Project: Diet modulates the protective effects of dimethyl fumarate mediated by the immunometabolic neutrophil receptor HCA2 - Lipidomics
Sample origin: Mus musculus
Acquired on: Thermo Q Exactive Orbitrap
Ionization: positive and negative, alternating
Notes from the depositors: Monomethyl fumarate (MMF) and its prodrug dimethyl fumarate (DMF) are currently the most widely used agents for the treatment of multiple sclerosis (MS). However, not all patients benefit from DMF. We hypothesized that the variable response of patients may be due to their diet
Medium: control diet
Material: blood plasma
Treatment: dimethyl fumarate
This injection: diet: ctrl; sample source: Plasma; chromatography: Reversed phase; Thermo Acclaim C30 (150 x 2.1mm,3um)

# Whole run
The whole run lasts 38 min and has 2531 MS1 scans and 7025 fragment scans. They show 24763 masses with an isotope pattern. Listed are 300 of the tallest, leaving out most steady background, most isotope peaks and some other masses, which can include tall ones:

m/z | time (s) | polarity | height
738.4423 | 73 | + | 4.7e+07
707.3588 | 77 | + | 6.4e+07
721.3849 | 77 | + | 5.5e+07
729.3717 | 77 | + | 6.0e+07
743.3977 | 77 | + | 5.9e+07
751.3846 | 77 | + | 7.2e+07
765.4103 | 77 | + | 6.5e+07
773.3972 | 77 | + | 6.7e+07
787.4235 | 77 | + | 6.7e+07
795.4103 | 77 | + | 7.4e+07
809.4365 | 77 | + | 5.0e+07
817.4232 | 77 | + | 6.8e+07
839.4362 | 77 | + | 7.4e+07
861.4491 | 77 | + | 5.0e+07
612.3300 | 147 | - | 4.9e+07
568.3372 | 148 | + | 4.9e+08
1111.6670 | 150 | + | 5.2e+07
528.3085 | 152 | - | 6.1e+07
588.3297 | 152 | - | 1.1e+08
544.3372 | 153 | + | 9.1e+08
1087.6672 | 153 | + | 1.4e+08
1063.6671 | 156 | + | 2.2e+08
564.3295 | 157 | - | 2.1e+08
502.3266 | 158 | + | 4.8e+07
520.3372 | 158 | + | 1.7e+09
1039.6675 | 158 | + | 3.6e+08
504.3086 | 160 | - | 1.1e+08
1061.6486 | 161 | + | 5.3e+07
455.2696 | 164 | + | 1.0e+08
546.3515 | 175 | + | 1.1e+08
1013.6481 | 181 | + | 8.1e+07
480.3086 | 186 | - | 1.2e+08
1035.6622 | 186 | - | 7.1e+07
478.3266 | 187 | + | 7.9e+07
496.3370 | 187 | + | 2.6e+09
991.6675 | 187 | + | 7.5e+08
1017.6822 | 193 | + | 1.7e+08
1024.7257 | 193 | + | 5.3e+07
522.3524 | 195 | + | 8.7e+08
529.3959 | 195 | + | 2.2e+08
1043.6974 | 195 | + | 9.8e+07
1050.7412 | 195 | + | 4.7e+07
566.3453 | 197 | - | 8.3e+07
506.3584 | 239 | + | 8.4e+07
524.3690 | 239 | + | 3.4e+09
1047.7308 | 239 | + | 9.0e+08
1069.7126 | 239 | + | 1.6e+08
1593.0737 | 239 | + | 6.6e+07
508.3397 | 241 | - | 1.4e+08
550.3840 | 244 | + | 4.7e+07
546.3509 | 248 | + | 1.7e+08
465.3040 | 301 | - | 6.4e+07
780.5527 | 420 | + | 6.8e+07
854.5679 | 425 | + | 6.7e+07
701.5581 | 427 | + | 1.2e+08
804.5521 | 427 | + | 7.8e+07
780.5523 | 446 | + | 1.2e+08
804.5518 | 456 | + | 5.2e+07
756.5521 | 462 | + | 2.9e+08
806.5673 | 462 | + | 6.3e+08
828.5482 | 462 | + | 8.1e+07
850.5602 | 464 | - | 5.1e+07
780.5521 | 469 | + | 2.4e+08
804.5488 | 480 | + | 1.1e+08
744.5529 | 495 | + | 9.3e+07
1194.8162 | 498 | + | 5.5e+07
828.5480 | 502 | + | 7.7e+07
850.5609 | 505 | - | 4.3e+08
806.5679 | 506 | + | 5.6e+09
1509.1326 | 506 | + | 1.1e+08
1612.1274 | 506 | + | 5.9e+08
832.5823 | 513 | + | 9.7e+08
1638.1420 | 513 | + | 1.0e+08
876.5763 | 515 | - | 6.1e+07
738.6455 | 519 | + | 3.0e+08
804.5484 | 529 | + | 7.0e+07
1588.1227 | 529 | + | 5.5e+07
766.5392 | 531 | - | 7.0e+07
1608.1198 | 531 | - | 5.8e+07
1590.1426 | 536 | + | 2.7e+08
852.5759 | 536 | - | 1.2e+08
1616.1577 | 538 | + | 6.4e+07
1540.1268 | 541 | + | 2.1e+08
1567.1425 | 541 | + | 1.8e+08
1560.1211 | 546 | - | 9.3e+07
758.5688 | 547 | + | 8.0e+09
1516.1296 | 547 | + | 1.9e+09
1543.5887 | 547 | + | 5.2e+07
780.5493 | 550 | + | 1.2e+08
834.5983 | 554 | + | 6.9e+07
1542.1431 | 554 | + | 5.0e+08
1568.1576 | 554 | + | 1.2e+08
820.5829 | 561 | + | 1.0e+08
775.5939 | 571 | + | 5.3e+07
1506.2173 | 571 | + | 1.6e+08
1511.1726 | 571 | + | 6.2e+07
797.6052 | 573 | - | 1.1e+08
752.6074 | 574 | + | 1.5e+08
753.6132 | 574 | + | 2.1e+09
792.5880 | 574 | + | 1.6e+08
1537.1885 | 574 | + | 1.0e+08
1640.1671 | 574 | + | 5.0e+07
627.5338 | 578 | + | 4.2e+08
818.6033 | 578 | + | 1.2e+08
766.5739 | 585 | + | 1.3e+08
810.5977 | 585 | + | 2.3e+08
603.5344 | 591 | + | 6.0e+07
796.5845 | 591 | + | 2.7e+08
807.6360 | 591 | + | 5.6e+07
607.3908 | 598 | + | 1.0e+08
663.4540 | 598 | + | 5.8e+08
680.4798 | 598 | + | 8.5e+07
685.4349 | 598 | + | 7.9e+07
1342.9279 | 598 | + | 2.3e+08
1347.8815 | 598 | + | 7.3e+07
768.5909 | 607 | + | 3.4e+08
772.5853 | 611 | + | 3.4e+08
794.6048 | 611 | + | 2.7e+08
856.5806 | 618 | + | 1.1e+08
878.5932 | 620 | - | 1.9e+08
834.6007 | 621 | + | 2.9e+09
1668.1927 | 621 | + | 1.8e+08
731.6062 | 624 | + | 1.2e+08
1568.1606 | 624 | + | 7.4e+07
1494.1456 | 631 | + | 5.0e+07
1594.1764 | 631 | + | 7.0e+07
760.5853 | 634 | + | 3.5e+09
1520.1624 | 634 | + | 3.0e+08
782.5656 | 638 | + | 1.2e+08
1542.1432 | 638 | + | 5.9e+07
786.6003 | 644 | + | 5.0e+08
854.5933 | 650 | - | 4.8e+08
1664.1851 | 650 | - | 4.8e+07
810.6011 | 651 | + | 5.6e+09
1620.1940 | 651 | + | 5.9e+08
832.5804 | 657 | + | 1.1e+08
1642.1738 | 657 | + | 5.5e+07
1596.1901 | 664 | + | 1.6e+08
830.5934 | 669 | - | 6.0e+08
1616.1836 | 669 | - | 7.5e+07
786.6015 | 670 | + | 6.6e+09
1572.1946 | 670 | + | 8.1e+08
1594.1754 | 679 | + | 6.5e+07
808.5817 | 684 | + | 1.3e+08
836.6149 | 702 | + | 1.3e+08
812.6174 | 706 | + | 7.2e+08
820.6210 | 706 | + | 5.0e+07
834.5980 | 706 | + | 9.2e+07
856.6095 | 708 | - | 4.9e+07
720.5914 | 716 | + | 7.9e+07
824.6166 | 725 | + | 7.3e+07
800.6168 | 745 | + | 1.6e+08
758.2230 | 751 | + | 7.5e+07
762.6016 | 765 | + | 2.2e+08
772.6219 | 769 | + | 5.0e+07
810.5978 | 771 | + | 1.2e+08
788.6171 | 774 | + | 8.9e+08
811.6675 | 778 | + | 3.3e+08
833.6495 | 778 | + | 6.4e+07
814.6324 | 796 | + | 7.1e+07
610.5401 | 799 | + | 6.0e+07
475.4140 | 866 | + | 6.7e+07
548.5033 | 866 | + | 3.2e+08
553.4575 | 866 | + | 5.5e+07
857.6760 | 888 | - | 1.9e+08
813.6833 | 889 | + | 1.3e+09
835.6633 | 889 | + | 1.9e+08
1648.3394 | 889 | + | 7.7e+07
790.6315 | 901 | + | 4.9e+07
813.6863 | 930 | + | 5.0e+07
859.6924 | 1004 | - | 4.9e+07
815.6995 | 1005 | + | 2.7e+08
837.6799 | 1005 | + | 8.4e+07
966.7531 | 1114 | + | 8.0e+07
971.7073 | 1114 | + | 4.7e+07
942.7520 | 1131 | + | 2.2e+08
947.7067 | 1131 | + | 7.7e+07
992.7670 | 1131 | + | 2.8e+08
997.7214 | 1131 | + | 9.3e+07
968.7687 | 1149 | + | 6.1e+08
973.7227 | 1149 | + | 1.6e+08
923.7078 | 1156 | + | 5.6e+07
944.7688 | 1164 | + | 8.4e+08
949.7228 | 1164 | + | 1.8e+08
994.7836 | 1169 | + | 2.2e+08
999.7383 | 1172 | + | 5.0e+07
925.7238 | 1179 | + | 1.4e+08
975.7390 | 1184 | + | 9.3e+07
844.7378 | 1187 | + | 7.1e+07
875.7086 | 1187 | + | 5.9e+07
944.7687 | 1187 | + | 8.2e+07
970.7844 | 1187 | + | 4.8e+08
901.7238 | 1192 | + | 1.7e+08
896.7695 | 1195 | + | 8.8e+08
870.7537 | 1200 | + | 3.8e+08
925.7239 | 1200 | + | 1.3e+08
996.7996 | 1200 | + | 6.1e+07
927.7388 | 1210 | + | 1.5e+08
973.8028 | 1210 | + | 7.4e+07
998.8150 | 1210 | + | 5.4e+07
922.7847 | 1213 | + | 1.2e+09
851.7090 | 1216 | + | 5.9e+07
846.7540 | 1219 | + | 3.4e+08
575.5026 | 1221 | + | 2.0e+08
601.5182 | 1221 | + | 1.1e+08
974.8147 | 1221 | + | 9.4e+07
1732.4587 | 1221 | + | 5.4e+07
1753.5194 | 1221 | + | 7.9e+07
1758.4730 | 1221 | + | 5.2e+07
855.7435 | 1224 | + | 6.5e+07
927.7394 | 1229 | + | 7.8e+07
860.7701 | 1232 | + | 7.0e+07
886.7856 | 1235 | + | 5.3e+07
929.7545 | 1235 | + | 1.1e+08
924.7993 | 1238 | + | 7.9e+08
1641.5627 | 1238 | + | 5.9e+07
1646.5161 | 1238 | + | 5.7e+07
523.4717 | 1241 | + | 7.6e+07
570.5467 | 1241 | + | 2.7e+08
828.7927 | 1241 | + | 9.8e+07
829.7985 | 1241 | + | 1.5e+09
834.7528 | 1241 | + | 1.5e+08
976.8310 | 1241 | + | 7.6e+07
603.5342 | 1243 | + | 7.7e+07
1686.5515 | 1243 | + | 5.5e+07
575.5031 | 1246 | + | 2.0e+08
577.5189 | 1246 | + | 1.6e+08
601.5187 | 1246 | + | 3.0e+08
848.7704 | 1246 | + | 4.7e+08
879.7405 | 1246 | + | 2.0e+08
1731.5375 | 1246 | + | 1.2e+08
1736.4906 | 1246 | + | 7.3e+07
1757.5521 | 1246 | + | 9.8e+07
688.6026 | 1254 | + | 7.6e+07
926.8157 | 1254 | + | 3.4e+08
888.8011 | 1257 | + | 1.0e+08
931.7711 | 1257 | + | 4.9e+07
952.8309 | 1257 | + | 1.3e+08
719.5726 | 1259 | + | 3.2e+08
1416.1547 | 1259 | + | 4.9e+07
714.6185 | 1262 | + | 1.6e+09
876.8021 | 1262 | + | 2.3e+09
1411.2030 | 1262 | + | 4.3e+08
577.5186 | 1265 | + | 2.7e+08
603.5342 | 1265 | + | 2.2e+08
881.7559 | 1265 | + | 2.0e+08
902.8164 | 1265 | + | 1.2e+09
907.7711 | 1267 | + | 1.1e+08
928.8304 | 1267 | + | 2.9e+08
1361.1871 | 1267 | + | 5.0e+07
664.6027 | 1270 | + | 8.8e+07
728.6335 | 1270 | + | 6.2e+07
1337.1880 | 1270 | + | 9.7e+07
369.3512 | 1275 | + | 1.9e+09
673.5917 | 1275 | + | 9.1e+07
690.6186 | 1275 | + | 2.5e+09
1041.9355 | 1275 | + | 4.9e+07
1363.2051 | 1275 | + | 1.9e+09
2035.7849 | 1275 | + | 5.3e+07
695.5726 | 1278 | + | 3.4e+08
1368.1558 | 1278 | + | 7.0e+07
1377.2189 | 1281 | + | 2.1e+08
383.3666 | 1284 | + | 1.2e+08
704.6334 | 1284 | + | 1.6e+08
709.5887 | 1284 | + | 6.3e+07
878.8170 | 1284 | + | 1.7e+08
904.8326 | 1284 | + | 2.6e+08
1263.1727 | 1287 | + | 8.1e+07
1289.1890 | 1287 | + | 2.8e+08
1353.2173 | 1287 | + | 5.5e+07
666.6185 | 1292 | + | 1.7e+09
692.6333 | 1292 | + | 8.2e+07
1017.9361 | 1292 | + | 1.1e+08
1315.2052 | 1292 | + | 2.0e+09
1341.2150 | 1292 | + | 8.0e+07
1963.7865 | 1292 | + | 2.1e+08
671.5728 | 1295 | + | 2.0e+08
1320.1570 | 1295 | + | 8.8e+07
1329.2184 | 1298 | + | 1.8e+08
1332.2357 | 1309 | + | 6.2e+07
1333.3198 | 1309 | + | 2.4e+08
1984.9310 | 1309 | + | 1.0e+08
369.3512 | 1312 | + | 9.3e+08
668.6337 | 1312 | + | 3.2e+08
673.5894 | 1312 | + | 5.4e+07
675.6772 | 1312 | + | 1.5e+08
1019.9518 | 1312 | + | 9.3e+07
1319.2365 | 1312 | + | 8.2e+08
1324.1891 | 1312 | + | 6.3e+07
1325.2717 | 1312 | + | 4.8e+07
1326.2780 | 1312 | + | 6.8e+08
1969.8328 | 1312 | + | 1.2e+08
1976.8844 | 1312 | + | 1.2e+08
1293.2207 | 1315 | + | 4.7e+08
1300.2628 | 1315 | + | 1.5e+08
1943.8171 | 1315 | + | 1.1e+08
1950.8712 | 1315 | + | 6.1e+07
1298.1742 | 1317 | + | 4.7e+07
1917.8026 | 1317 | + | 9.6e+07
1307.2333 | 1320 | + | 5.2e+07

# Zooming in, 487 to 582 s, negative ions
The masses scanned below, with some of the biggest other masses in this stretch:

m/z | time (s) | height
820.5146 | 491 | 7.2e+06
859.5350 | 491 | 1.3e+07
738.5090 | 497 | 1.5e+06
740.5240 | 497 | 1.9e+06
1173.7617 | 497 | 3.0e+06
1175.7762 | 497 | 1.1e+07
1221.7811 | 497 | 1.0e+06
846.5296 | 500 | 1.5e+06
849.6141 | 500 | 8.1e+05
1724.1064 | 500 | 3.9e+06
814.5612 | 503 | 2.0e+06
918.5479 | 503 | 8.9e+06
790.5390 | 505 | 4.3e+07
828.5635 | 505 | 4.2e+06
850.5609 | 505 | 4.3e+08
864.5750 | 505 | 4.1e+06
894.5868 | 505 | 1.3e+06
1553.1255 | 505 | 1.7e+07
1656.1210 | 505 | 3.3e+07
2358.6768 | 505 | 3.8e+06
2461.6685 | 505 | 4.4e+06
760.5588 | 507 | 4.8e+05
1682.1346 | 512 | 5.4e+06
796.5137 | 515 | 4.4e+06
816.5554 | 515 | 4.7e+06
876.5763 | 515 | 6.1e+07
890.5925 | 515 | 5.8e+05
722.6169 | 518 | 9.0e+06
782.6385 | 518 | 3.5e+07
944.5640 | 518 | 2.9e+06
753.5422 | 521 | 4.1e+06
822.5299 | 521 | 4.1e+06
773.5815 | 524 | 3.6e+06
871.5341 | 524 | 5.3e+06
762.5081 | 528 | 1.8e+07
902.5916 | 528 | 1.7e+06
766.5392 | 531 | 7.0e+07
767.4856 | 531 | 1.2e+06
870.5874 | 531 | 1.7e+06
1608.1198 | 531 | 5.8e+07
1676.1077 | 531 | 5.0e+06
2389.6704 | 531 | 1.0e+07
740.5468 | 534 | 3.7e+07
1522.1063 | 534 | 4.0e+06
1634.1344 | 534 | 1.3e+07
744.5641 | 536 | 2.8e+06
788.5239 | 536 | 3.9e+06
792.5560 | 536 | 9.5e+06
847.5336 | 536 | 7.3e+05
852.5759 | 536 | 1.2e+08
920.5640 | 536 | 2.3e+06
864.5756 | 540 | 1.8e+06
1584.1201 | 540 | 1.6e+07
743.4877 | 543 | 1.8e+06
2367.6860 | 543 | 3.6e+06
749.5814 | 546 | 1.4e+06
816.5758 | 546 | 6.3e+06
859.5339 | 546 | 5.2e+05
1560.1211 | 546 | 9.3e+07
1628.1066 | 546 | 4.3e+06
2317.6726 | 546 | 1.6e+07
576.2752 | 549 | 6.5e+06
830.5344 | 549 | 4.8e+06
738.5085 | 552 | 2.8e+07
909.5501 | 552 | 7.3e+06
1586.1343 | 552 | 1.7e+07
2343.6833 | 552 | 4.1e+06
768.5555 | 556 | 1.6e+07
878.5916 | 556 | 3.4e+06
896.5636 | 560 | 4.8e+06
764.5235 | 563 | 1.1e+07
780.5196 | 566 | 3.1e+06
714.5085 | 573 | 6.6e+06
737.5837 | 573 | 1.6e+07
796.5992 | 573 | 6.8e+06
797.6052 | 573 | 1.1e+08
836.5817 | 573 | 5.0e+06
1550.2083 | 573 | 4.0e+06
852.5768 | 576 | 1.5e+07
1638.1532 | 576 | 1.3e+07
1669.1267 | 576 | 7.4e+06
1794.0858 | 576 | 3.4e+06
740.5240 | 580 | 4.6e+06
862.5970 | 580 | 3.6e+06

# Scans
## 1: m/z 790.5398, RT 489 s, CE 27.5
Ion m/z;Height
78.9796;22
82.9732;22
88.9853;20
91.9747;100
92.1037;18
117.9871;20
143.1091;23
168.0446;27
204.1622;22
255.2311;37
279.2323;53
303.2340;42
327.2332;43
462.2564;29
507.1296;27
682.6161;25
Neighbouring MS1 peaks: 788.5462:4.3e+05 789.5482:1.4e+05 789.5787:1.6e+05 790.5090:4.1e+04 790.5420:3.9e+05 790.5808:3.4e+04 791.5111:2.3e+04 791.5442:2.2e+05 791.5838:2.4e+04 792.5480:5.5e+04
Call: Likely the lipid PE 40:6 (C45H78NO8P, [M-H]-). Estimated probability 0.71.
Peaks:
- 143.1091 C8H15O2-
- 168.0446 C4H11NO4P-
- 204.1622 C10H22NO3-
- 279.2323 C18H31O2-
- 303.2340 C20H31O2-
- 462.2564 C26H39O5P-•

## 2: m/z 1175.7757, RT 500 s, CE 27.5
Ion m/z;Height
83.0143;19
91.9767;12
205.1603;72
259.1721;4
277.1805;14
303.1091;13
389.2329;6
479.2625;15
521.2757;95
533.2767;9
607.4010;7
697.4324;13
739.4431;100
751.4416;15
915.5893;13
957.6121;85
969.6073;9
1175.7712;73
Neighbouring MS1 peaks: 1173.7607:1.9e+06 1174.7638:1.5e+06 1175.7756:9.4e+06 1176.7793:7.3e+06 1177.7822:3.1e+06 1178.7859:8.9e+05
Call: C73H108O12, [M-H]-: Antioxidant 1010 or an isomer (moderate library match). c1c(CCC(=O)OCC(COC(=O)CCc2cc(C(C)(C)C)c(O)c(C(C)(C)C)c2)(COC(=O)CCc2cc(C(C)(C)C)c(O)c(C(C)(C)C)c2)COC(=O)CCc2cc(C(C)(C)C)c(O)c(C(C)(C)C)c2)cc(C(C)(C)C)c(O)c1C(C)(C)C. Belongs to Organic acids and derivatives / Carboxylic acids and derivatives.
Peaks:
- 83.0143 C4H3O2-
- 205.1603 C14H21O-
- 277.1805 C17H25O3-
- 389.2329 C23H33O5-
- 751.4416 C44H63O10-
- 957.6121 C58H85O11-
- 969.6073 C59H85O11-
- 1175.7712 C73H107O12- (precursor)

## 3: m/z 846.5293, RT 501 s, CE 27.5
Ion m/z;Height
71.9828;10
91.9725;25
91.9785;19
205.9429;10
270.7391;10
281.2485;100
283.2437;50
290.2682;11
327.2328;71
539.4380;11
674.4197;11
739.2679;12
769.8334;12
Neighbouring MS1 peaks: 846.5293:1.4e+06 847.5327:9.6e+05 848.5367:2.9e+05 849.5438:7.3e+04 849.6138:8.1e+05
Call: Likely the lipid PC 38:8 (C46H76NO8P, [M+HCOO]-). Estimated probability 0.76.
Peaks:
- 281.2485 C18H33O2-
- 283.2437 C21H31-
- 674.4197 C38H61NO7P-

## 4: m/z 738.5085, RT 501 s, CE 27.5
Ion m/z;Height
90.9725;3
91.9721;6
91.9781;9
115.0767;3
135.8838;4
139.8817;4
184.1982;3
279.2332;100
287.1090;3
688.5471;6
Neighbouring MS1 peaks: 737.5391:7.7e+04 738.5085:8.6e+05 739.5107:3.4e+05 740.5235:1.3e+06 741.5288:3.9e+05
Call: Ion C41H73NO8P-, likely [M-H]- of C41H74NO8P; structure open. Estimated probability 0.93. Class: Glycerophospholipids. A better scan would help confirm this.
Peaks:
- 279.2332 C18H31O2-

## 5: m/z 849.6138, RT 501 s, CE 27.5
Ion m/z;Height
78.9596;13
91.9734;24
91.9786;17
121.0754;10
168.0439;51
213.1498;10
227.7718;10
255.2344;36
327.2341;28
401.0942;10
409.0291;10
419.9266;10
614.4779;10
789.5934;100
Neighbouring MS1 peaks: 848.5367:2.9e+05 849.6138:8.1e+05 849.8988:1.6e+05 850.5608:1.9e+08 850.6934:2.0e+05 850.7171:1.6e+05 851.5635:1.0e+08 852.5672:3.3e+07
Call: Tentatively the lipid SM 42:6;O2 (C47H85N2O6P, [M+HCOO]-). A better scan would help confirm this. Estimated probability 0.67.
Peaks:
- 78.9596 O3P-
- 168.0439 C4H11NO4P-
- 213.1498 C12H21O3-
- 255.2344 C16H31O2-
- 327.2341 C22H31O2-
- 789.5934 C46H82N2O6P- (C2H4O2 lost)

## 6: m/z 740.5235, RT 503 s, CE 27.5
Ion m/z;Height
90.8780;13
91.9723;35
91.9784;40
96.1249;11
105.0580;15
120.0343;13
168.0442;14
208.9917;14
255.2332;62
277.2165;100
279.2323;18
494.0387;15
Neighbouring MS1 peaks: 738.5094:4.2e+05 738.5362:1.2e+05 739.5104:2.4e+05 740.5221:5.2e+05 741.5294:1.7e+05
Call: Ion C41H75NO8P-, likely [M-H]- of C41H76NO8P; structure open. Estimated probability 0.87. Class: Glycerophospholipids.
Ranked candidates for C41H76NO8P [M-H]-:
- CCC=CCC=CCC=CCCCCCCCC(=O)OCC(COP(=O)(O)OCCN(C)C)OC(=O)CCCCCCCCCCCCCCC, p=19%
- CCC=CCC=CCC=CCCCCCCCC(=O)OC(COC(=O)CCCCCCCCCCCCCCC)COP(=O)(O)OCCN(C)C, p=18%
- something else, p=63%
Peaks:
- 105.0580 C7H7N-•
- 168.0442 C4H11NO4P-
- 255.2332 C16H31O2-
- 277.2165 C18H29O2-
- 279.2323 C18H31O2-

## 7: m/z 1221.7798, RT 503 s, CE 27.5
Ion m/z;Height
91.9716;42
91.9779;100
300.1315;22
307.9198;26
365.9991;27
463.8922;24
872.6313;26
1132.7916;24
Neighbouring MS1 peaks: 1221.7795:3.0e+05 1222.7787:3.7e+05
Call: Appears at about the same time as scan 2, and together they fit one molecule, C73H108O12, as [M-H]- there and [M+HCOO]- here. The ion is then C74H109O14-.

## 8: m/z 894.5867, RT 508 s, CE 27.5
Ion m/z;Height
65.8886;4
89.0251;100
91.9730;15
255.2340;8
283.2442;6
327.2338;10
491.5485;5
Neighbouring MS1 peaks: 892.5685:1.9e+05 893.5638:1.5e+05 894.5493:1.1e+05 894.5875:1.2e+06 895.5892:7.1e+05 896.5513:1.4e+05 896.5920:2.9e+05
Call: Best ion formula, uncertain: C49H85NO11P-. Another ion of the same compound would help confirm this. Estimated probability 0.81.
Peaks:
- 89.0251 C3H5O3-
- 255.2340 C16H31O2-
- 283.2442 C21H31-

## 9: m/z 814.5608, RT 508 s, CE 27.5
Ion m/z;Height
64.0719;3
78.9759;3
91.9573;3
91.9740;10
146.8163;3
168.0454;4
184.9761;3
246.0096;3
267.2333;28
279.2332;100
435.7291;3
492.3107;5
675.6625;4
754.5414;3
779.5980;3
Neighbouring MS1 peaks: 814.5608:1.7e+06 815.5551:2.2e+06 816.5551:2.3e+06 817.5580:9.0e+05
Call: Lipid: PC 17:1_18:2 (C43H80NO8P, [M+HCOO]-).
Peaks:
- 267.2333 C17H31O2-
- 279.2332 C18H31O2-
- 492.3107 C24H47NO7P-

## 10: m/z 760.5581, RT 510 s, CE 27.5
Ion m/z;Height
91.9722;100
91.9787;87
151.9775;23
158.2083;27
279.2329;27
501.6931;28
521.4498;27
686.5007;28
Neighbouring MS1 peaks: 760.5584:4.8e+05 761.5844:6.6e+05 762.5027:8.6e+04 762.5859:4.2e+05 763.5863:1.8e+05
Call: Best ion formula, uncertain: C41H78NO11-. A better scan would help confirm this. Some main peaks are unassigned, so the spectrum may be mixed.

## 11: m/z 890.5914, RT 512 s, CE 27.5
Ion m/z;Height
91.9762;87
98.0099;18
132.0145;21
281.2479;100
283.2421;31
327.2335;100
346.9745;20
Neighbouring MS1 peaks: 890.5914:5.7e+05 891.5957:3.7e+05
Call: The ion is C50H85NO10P-. Estimated probability 0.91. Class: Glycerophospholipids.
Peaks:
- 281.2479 C18H33O2-
- 283.2421 C21H31-

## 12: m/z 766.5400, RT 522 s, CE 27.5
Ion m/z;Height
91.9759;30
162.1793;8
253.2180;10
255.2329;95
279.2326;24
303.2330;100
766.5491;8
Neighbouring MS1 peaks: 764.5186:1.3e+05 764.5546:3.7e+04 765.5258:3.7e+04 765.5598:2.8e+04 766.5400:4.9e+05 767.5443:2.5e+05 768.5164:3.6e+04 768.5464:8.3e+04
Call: Ion C43H77NO8P-, likely [M-H]- of C43H78NO8P; structure open. Estimated probability 0.98. Class: Glycerophospholipids.
Peaks:
- 253.2180 C16H29O2-
- 255.2329 C16H31O2-
- 279.2326 C18H31O2-
- 303.2330 C20H31O2-
- 766.5491 C43H77NO8P- (precursor)

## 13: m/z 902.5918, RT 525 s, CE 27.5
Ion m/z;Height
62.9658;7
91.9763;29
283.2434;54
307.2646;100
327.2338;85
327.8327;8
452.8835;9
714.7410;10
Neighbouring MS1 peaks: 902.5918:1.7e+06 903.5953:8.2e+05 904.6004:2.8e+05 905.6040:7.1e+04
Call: [M+HCOO]- of PC 42:8, C50H84NO8P. Estimated probability 0.99.
Peaks:
- 283.2434 C21H31-
- 307.2646 C20H35O2-

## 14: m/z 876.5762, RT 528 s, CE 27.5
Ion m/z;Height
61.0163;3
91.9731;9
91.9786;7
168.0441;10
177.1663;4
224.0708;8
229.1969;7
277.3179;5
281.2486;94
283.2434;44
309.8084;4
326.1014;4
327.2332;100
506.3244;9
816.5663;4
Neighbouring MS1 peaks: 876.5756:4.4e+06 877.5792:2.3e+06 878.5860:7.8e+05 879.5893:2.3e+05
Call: This mass peaks at the same time as that of scan 11, and the two masses fit one molecule, C48H82NO8P, as [M+CH3COO]- there and [M+HCOO]- here. So this ion is probably C49H83NO10P-.
Peaks:
- 168.0441 C4H11NO4P-
- 177.1663 C13H21-
- 224.0708 C7H15NO5P-
- 229.1969 C17H25-
- 281.2486 C18H33O2-
- 283.2434 C21H31-
- 506.3244 C25H49NO7P-

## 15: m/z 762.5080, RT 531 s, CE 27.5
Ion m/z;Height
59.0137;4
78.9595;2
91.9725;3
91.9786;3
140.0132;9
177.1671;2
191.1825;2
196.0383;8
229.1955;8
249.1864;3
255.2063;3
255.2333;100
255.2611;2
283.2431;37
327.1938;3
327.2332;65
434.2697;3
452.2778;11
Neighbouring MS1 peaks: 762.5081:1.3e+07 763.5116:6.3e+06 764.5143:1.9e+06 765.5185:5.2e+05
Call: phosphatidylethanolamine; PE 16:0_22:6; C43H74NO8P; [M-H]-.
Peaks:
- 59.0137 C2H3O2-
- 140.0132 C2H7NO4P-
- 196.0383 C5H11NO5P-
- 229.1955 C17H25-
- 255.2333 C16H31O2-
- 283.2431 C21H31-
- 452.2778 C21H43NO7P-

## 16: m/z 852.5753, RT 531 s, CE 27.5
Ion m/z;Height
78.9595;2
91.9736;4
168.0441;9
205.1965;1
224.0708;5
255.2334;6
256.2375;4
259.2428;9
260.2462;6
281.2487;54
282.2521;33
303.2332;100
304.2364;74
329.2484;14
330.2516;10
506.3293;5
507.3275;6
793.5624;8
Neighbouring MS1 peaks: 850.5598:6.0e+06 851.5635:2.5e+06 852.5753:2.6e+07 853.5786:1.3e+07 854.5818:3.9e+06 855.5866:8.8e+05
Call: Ion C47H83NO10P-, likely [M+HCOO]- of C46H82NO8P; structure open. Estimated probability 0.94. Class: Glycerophospholipids.
Peaks:
- 168.0441 C4H11NO4P-
- 224.0708 C7H15NO5P-
- 255.2334 C16H31O2-
- 259.2428 C19H31-
- 281.2487 C18H33O2-
- 303.2332 C20H31O2-
- 329.2484 C22H33O2-
- 506.3293 C25H49NO7P-
- 507.3275 C29H48O5P-

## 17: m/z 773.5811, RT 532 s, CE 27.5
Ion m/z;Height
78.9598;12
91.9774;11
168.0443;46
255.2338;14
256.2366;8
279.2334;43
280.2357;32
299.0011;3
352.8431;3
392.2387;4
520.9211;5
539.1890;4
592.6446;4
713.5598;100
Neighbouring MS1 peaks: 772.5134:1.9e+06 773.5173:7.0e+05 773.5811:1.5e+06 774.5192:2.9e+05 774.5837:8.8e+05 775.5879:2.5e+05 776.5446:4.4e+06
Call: [M+HCOO]- of SM 36:2;O2, C41H81N2O6P (rule-based lipid annotation). Only the total of carbons and double bonds is known.
Peaks:
- 78.9598 O3P-
- 168.0443 C4H11NO4P-
- 255.2338 C16H31O2-
- 279.2334 C18H31O2-
- 713.5598 C40H78N2O6P- (C2H4O2 lost)

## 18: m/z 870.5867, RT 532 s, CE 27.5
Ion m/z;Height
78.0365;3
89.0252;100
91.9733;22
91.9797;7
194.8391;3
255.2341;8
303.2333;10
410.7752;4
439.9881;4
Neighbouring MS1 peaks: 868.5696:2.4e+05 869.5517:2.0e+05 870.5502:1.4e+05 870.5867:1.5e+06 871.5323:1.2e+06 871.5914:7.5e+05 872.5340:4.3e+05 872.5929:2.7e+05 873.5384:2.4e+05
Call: The ion is C47H85NO11P-. Another ion of the same compound would help confirm this. Estimated probability 0.91.
Peaks:
- 89.0252 C3H5O3-
- 255.2341 C16H31O2-
- 303.2333 C20H31O2-

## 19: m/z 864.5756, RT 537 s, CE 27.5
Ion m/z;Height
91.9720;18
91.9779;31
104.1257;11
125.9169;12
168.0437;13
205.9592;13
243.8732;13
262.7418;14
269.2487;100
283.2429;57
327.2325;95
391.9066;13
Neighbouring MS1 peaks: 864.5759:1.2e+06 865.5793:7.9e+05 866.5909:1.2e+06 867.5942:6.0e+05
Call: Best ion formula, uncertain: C48H83NO10P-.
Peaks:
- 168.0437 C4H11NO4P-
- 269.2487 C17H33O2-
- 283.2429 C21H31-

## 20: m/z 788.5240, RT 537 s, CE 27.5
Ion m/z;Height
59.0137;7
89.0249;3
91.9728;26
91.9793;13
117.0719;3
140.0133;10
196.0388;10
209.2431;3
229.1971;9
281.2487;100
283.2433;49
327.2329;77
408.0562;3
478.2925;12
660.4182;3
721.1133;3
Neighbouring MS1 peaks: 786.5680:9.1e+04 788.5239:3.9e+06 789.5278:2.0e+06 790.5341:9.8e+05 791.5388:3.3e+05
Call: [M-H]- of PE 18:1_22:6, C45H76NO8P (rule-based lipid annotation). Double-bond positions are not determined.
Peaks:
- 59.0137 C2H3O2-
- 140.0133 C2H7NO4P-
- 196.0388 C5H11NO5P-
- 229.1971 C17H25-
- 281.2487 C18H33O2-
- 283.2433 C21H31-
- 478.2925 C23H45NO7P-

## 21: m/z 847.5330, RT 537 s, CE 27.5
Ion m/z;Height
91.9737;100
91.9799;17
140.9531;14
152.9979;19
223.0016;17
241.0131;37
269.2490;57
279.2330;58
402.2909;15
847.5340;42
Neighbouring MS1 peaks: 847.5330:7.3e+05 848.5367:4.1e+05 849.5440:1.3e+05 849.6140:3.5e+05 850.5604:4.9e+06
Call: Fragments are those of a phosphatidylinositol. Mass fits PI 17:0_18:2, C44H81O13P, as [M-H]-. Double-bond positions are not determined.
Peaks:
- 223.0016 C6H8O7P-
- 241.0131 C6H10O8P-
- 269.2490 C17H33O2-
- 279.2330 C18H31O2-
- 847.5340 C44H80O13P- (precursor)

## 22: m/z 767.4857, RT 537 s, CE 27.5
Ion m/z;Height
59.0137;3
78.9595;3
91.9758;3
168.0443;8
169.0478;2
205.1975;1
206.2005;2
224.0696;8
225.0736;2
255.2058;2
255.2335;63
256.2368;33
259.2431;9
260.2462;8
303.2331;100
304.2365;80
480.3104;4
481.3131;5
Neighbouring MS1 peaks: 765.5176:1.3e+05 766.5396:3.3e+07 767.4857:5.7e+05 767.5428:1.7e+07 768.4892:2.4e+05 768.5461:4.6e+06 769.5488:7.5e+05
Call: Ion C42H72O10P-, likely [M-H]- of C42H73O10P; structure open. Estimated probability 0.97. Class: Glycerophospholipids.
Peaks:
- 255.2335 C16H31O2-
- 259.2431 C19H31-
- 303.2331 C20H31O2-
- 481.3131 C27H46O5P-

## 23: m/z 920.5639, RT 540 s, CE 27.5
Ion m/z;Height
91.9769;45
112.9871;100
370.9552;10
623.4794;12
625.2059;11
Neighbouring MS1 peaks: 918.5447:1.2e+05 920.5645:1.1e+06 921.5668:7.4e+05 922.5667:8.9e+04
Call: Appears at about the same time as scan 16, and the two masses fit one molecule, C46H82NO8P, as [M+HCOO]- there and [M+HCOO+HCOONa]- here. So this ion is probably C48H84NNaO12P-.
Peaks:
- 112.9871 C2H2NaO4-

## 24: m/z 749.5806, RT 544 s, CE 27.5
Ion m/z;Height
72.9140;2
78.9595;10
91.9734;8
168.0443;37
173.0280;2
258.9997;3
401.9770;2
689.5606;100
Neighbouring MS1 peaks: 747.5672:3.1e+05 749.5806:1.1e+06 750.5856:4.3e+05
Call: Fragments are those of a sphingomyelin. Mass fits SM 34:0;O2, C39H81N2O6P, as [M+HCOO]-.
Peaks:
- 78.9595 O3P-
- 168.0443 C4H11NO4P-
- 689.5606 C38H78N2O6P- (C2H4O2 lost)

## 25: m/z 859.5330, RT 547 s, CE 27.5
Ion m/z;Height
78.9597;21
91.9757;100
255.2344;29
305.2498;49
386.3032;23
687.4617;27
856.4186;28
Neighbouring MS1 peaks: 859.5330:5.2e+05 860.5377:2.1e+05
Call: Likely the lipid PI 36:3 (C45H81O13P, [M-H]-). Estimated probability 0.80.
Peaks:
- 78.9597 O3P-
- 255.2344 C16H31O2-
- 305.2498 C20H33O2-
- 687.4617 C37H68O9P-

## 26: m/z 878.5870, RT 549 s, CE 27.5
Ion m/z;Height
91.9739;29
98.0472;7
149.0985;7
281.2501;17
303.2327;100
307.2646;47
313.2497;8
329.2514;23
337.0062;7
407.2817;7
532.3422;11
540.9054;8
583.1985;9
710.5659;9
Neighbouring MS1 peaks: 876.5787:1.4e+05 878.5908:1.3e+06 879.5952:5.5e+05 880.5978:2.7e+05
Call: The ion is C49H85NO10P-. Estimated probability 0.97. Class: Glycerophospholipids.
Peaks:
- 149.0985 C10H13O-
- 281.2501 C18H33O2-
- 303.2327 C20H31O2-
- 307.2646 C20H35O2-
- 329.2514 C22H33O2-
- 407.2817 C24H39O5-
- 532.3422 C27H51NO7P-
- 710.5659 C45H77NO3P-

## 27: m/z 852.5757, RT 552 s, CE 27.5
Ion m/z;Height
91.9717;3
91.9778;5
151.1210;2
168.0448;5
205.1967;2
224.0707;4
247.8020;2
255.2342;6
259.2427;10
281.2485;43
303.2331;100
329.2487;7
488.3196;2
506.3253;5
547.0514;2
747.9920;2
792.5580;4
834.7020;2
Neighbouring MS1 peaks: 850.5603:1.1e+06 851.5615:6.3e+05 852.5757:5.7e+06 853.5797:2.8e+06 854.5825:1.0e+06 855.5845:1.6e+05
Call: Level 3: PC 18:1_20:4 | C46H82NO8P | [M+HCOO]-. Chain lengths come from the fragments; sn-positions and double-bond positions are open.
Peaks:
- 224.0707 C7H15NO5P-
- 255.2342 C16H31O2-
- 259.2427 C19H31-
- 281.2485 C18H33O2-
- 303.2331 C20H31O2-
- 329.2487 C22H33O2-
- 506.3253 C25H49NO7P-
- 792.5580 C45H79NO8P- (C2H4O2 lost)

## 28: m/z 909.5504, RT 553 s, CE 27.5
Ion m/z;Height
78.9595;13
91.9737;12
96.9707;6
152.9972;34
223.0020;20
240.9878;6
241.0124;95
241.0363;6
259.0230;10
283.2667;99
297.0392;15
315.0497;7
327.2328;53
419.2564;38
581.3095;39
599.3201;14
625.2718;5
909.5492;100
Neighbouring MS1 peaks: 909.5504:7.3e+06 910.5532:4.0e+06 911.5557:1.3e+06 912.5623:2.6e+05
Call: [M-H]- of PI 18:0_22:6, C49H83O13P (rule-based lipid annotation). Double-bond positions are not determined.
Peaks:
- 78.9595 O3P-
- 96.9707 H2O4P-
- 152.9972 C3H6O5P-
- 223.0020 C6H8O7P-
- 241.0124 C6H10O8P-
- 241.0363 C10H9O7-
- 259.0230 C6H12O9P-
- 283.2667 C18H35O2-
- 297.0392 C9H14O9P-
- 315.0497 C9H16O10P-
- 419.2564 C21H40O6P-
- 581.3095 C27H50O11P-
- 599.3201 C27H52O12P-
- 909.5492 C49H82O13P- (precursor)

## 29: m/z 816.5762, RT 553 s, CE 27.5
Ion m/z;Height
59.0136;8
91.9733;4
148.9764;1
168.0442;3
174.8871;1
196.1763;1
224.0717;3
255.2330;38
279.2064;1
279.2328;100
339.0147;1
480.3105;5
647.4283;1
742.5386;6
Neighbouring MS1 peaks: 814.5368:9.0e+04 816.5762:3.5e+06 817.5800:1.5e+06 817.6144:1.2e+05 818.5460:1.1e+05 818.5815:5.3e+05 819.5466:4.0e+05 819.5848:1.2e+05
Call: phosphatidylcholine; PC 16:0_18:2; C42H80NO8P; [M+CH3COO]-. Chain lengths come from the fragments; sn-positions and double-bond positions are open.
Peaks:
- 59.0136 C2H3O2-
- 255.2330 C16H31O2-
- 279.2328 C18H31O2-
- 480.3105 C23H47NO7P-
- 742.5386 C41H77NO8P- (C3H6O2 lost)

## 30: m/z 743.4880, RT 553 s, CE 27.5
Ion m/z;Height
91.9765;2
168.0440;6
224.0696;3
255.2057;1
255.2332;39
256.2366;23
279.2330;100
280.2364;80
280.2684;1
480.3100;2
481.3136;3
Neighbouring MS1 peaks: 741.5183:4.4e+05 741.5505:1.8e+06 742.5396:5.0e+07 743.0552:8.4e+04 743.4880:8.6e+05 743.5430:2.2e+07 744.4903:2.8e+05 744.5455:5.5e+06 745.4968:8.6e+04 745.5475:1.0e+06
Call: Ion C40H72O10P-, likely [M-H]- of C40H73O10P; structure open. Estimated probability 0.97. Class: Glycerophospholipids.
Peaks:
- 255.2332 C16H31O2-
- 279.2330 C18H31O2-

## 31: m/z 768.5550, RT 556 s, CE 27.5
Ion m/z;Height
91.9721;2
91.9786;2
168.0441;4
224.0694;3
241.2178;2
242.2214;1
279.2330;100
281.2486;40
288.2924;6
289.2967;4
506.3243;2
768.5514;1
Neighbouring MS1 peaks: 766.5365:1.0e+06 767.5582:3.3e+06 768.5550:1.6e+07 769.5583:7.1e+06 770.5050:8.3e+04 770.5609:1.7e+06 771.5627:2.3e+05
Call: Ion C43H79NO8P-, likely [M-H]- of C43H80NO8P; structure open. Estimated probability 0.99. Class: Glycerophospholipids.
Ranked candidates for C43H80NO8P [M-H]-:
- PE-NMe2(18:2(9Z,12Z)/18:1(9Z)), CCCCCC=CCC=CCCCCCCCC(=O)OCC(COP(=O)(O)OCCN(C)C)OC(=O)CCCCCCCC=CCCCCCCCC, p=14%
- PE-NMe2(18:1(9Z)/18:2(9Z,12Z)), CCCCCC=CCC=CCCCCCCCC(=O)OC(COC(=O)CCCCCCCC=CCCCCCCCC)COP(=O)(O)OCCN(C)C, p=3%
- something else, p=83%
Peaks:
- 279.2330 C18H31O2-
- 281.2486 C18H33O2-
- 288.2924 C17H38NO2-
- 768.5514 C43H79NO8P- (precursor)

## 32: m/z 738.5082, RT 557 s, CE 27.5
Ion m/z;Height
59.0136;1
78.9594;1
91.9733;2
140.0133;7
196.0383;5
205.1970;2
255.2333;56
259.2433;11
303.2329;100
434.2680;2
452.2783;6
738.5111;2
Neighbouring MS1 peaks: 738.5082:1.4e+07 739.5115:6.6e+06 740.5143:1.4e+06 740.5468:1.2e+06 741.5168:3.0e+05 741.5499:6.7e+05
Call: Level 3: PE 16:0_20:4 | C41H74NO8P | [M-H]-.
Peaks:
- 140.0133 C2H7NO4P-
- 196.0383 C5H11NO5P-
- 255.2333 C16H31O2-
- 259.2433 C19H31-
- 303.2329 C20H31O2-
- 452.2783 C21H43NO7P-
- 738.5111 C41H73NO8P- (precursor)

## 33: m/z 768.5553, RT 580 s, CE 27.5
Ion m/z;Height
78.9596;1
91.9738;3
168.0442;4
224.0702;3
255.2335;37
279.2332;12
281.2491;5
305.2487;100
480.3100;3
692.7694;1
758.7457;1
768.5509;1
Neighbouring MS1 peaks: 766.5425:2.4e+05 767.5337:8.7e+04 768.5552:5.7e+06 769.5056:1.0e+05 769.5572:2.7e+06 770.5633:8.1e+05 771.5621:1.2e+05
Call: [M-H]- of PE 38:3, C43H80NO8P. Estimated probability 0.96.
Peaks:
- 255.2335 C16H31O2-
- 279.2332 C18H31O2-
- 281.2491 C18H33O2-
- 305.2487 C20H33O2-
- 768.5509 C43H79NO8P- (precursor)

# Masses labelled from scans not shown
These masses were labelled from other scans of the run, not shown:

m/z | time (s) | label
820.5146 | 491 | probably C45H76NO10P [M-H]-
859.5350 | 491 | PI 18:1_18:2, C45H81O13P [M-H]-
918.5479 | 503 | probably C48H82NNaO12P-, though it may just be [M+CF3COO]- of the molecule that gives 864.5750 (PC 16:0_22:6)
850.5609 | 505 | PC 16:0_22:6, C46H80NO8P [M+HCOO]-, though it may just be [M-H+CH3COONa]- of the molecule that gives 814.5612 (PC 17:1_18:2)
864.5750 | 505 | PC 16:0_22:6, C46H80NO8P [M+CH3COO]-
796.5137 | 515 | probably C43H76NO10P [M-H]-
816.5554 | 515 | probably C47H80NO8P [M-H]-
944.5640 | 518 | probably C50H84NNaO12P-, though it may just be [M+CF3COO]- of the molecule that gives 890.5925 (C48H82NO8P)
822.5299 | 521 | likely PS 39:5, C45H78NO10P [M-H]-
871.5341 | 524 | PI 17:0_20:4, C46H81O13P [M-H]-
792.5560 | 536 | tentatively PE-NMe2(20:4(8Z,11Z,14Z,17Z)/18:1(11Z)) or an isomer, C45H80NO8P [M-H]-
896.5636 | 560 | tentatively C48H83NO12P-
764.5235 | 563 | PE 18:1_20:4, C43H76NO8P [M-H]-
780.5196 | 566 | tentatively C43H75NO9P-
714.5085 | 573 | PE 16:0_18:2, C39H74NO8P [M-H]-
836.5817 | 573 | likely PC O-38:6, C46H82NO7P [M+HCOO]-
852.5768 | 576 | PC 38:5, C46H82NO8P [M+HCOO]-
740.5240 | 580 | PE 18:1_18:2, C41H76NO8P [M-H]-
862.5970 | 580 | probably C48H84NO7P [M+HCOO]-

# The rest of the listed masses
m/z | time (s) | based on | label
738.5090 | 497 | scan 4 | probably C41H74NO8P [M-H]-
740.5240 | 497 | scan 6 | probably C41H76NO8P [M-H]-
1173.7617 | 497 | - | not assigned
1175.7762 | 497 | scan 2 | tentatively Antioxidant 1010 or an isomer, C73H108O12 [M-H]-, usually a lab contaminant
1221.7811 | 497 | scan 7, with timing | probably [M+HCOO]- of the molecule that gives 1175.7762 (tentatively Antioxidant 1010 or an isomer), usually a lab contaminant
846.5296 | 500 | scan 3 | likely PC 38:8, C46H76NO8P [M+HCOO]-
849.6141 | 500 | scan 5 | tentatively SM 42:6;O2, C47H85N2O6P [M+HCOO]-
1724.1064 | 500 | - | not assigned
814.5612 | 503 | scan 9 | PC 17:1_18:2, C43H80NO8P [M+HCOO]-
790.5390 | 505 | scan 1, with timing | likely PE 40:6, C45H78NO8P [M-H]-, though it may just be [M+Na-2H]- of the molecule that gives 814.5612 (PC 17:1_18:2)
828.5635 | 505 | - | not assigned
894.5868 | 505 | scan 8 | tentatively C49H85NO11P-
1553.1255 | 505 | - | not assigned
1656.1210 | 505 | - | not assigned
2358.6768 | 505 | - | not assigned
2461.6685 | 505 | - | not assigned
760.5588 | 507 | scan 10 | tentatively C41H78NO11- (the spectrum may be mixed)
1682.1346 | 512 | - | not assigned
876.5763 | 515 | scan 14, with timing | probably [M+HCOO]- of the molecule that gives 890.5925 (C48H82NO8P)
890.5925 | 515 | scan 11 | C50H85NO10P-, which with 876.5763 fits [M+CH3COO]- of C48H82NO8P
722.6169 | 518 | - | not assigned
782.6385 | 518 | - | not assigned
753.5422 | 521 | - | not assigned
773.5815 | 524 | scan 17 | SM 36:2;O2, C41H81N2O6P [M+HCOO]-
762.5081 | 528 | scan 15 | PE 16:0_22:6, C43H74NO8P [M-H]-
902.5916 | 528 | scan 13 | PC 42:8, C50H84NO8P [M+HCOO]-
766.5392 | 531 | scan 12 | probably C43H78NO8P [M-H]-
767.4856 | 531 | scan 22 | probably C42H73O10P [M-H]-
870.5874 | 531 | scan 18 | probably C47H85NO11P-
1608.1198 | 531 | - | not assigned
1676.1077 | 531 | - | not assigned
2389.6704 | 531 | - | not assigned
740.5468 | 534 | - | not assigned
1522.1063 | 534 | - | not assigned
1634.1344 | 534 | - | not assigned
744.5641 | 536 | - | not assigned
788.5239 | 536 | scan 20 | PE 18:1_22:6, C45H76NO8P [M-H]-
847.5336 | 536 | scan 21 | PI 17:0_18:2, C44H81O13P [M-H]-
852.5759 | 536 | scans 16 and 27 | PC 18:1_20:4, C46H82NO8P [M+HCOO]-
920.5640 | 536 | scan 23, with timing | probably [M+HCOO+HCOONa]- of the molecule that gives 852.5759 (PC 18:1_20:4)
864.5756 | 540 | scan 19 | tentatively C48H83NO10P-
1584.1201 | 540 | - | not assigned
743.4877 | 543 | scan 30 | probably C40H73O10P [M-H]-
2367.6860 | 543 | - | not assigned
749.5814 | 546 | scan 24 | SM 34:0;O2, C39H81N2O6P [M+HCOO]-
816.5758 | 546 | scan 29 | PC 16:0_18:2, C42H80NO8P [M+CH3COO]-
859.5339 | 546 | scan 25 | likely PI 36:3, C45H81O13P [M-H]-
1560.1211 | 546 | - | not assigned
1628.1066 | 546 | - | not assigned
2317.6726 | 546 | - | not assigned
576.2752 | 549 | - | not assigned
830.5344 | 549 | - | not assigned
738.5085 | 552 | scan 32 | PE 16:0_20:4, C41H74NO8P [M-H]-
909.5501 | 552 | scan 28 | PI 18:0_22:6, C49H83O13P [M-H]-
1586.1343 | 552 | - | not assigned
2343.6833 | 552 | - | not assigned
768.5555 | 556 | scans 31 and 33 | PE 38:3, C43H80NO8P [M-H]-
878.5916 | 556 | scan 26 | C49H85NO10P-
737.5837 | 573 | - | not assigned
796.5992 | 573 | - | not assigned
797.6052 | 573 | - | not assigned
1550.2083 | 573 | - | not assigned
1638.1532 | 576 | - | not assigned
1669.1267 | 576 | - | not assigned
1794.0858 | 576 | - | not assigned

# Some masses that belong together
- At 497 s, 2 masses probably come from one molecule, tentatively Antioxidant 1010 or an isomer (C73H108O12), usually a lab contaminant: 1175.7762 [M-H]- and 1221.7811 [M+HCOO]-.
- At 515 s, 2 masses probably come from one molecule, C48H82NO8P: 890.5925 [M+CH3COO]- and 876.5763 [M+HCOO]-.
- At 536 s, 2 masses probably come from one molecule, PC 18:1_20:4 (C46H82NO8P): 852.5759 [M+HCOO]- and 920.5640 [M+HCOO+HCOONa]-.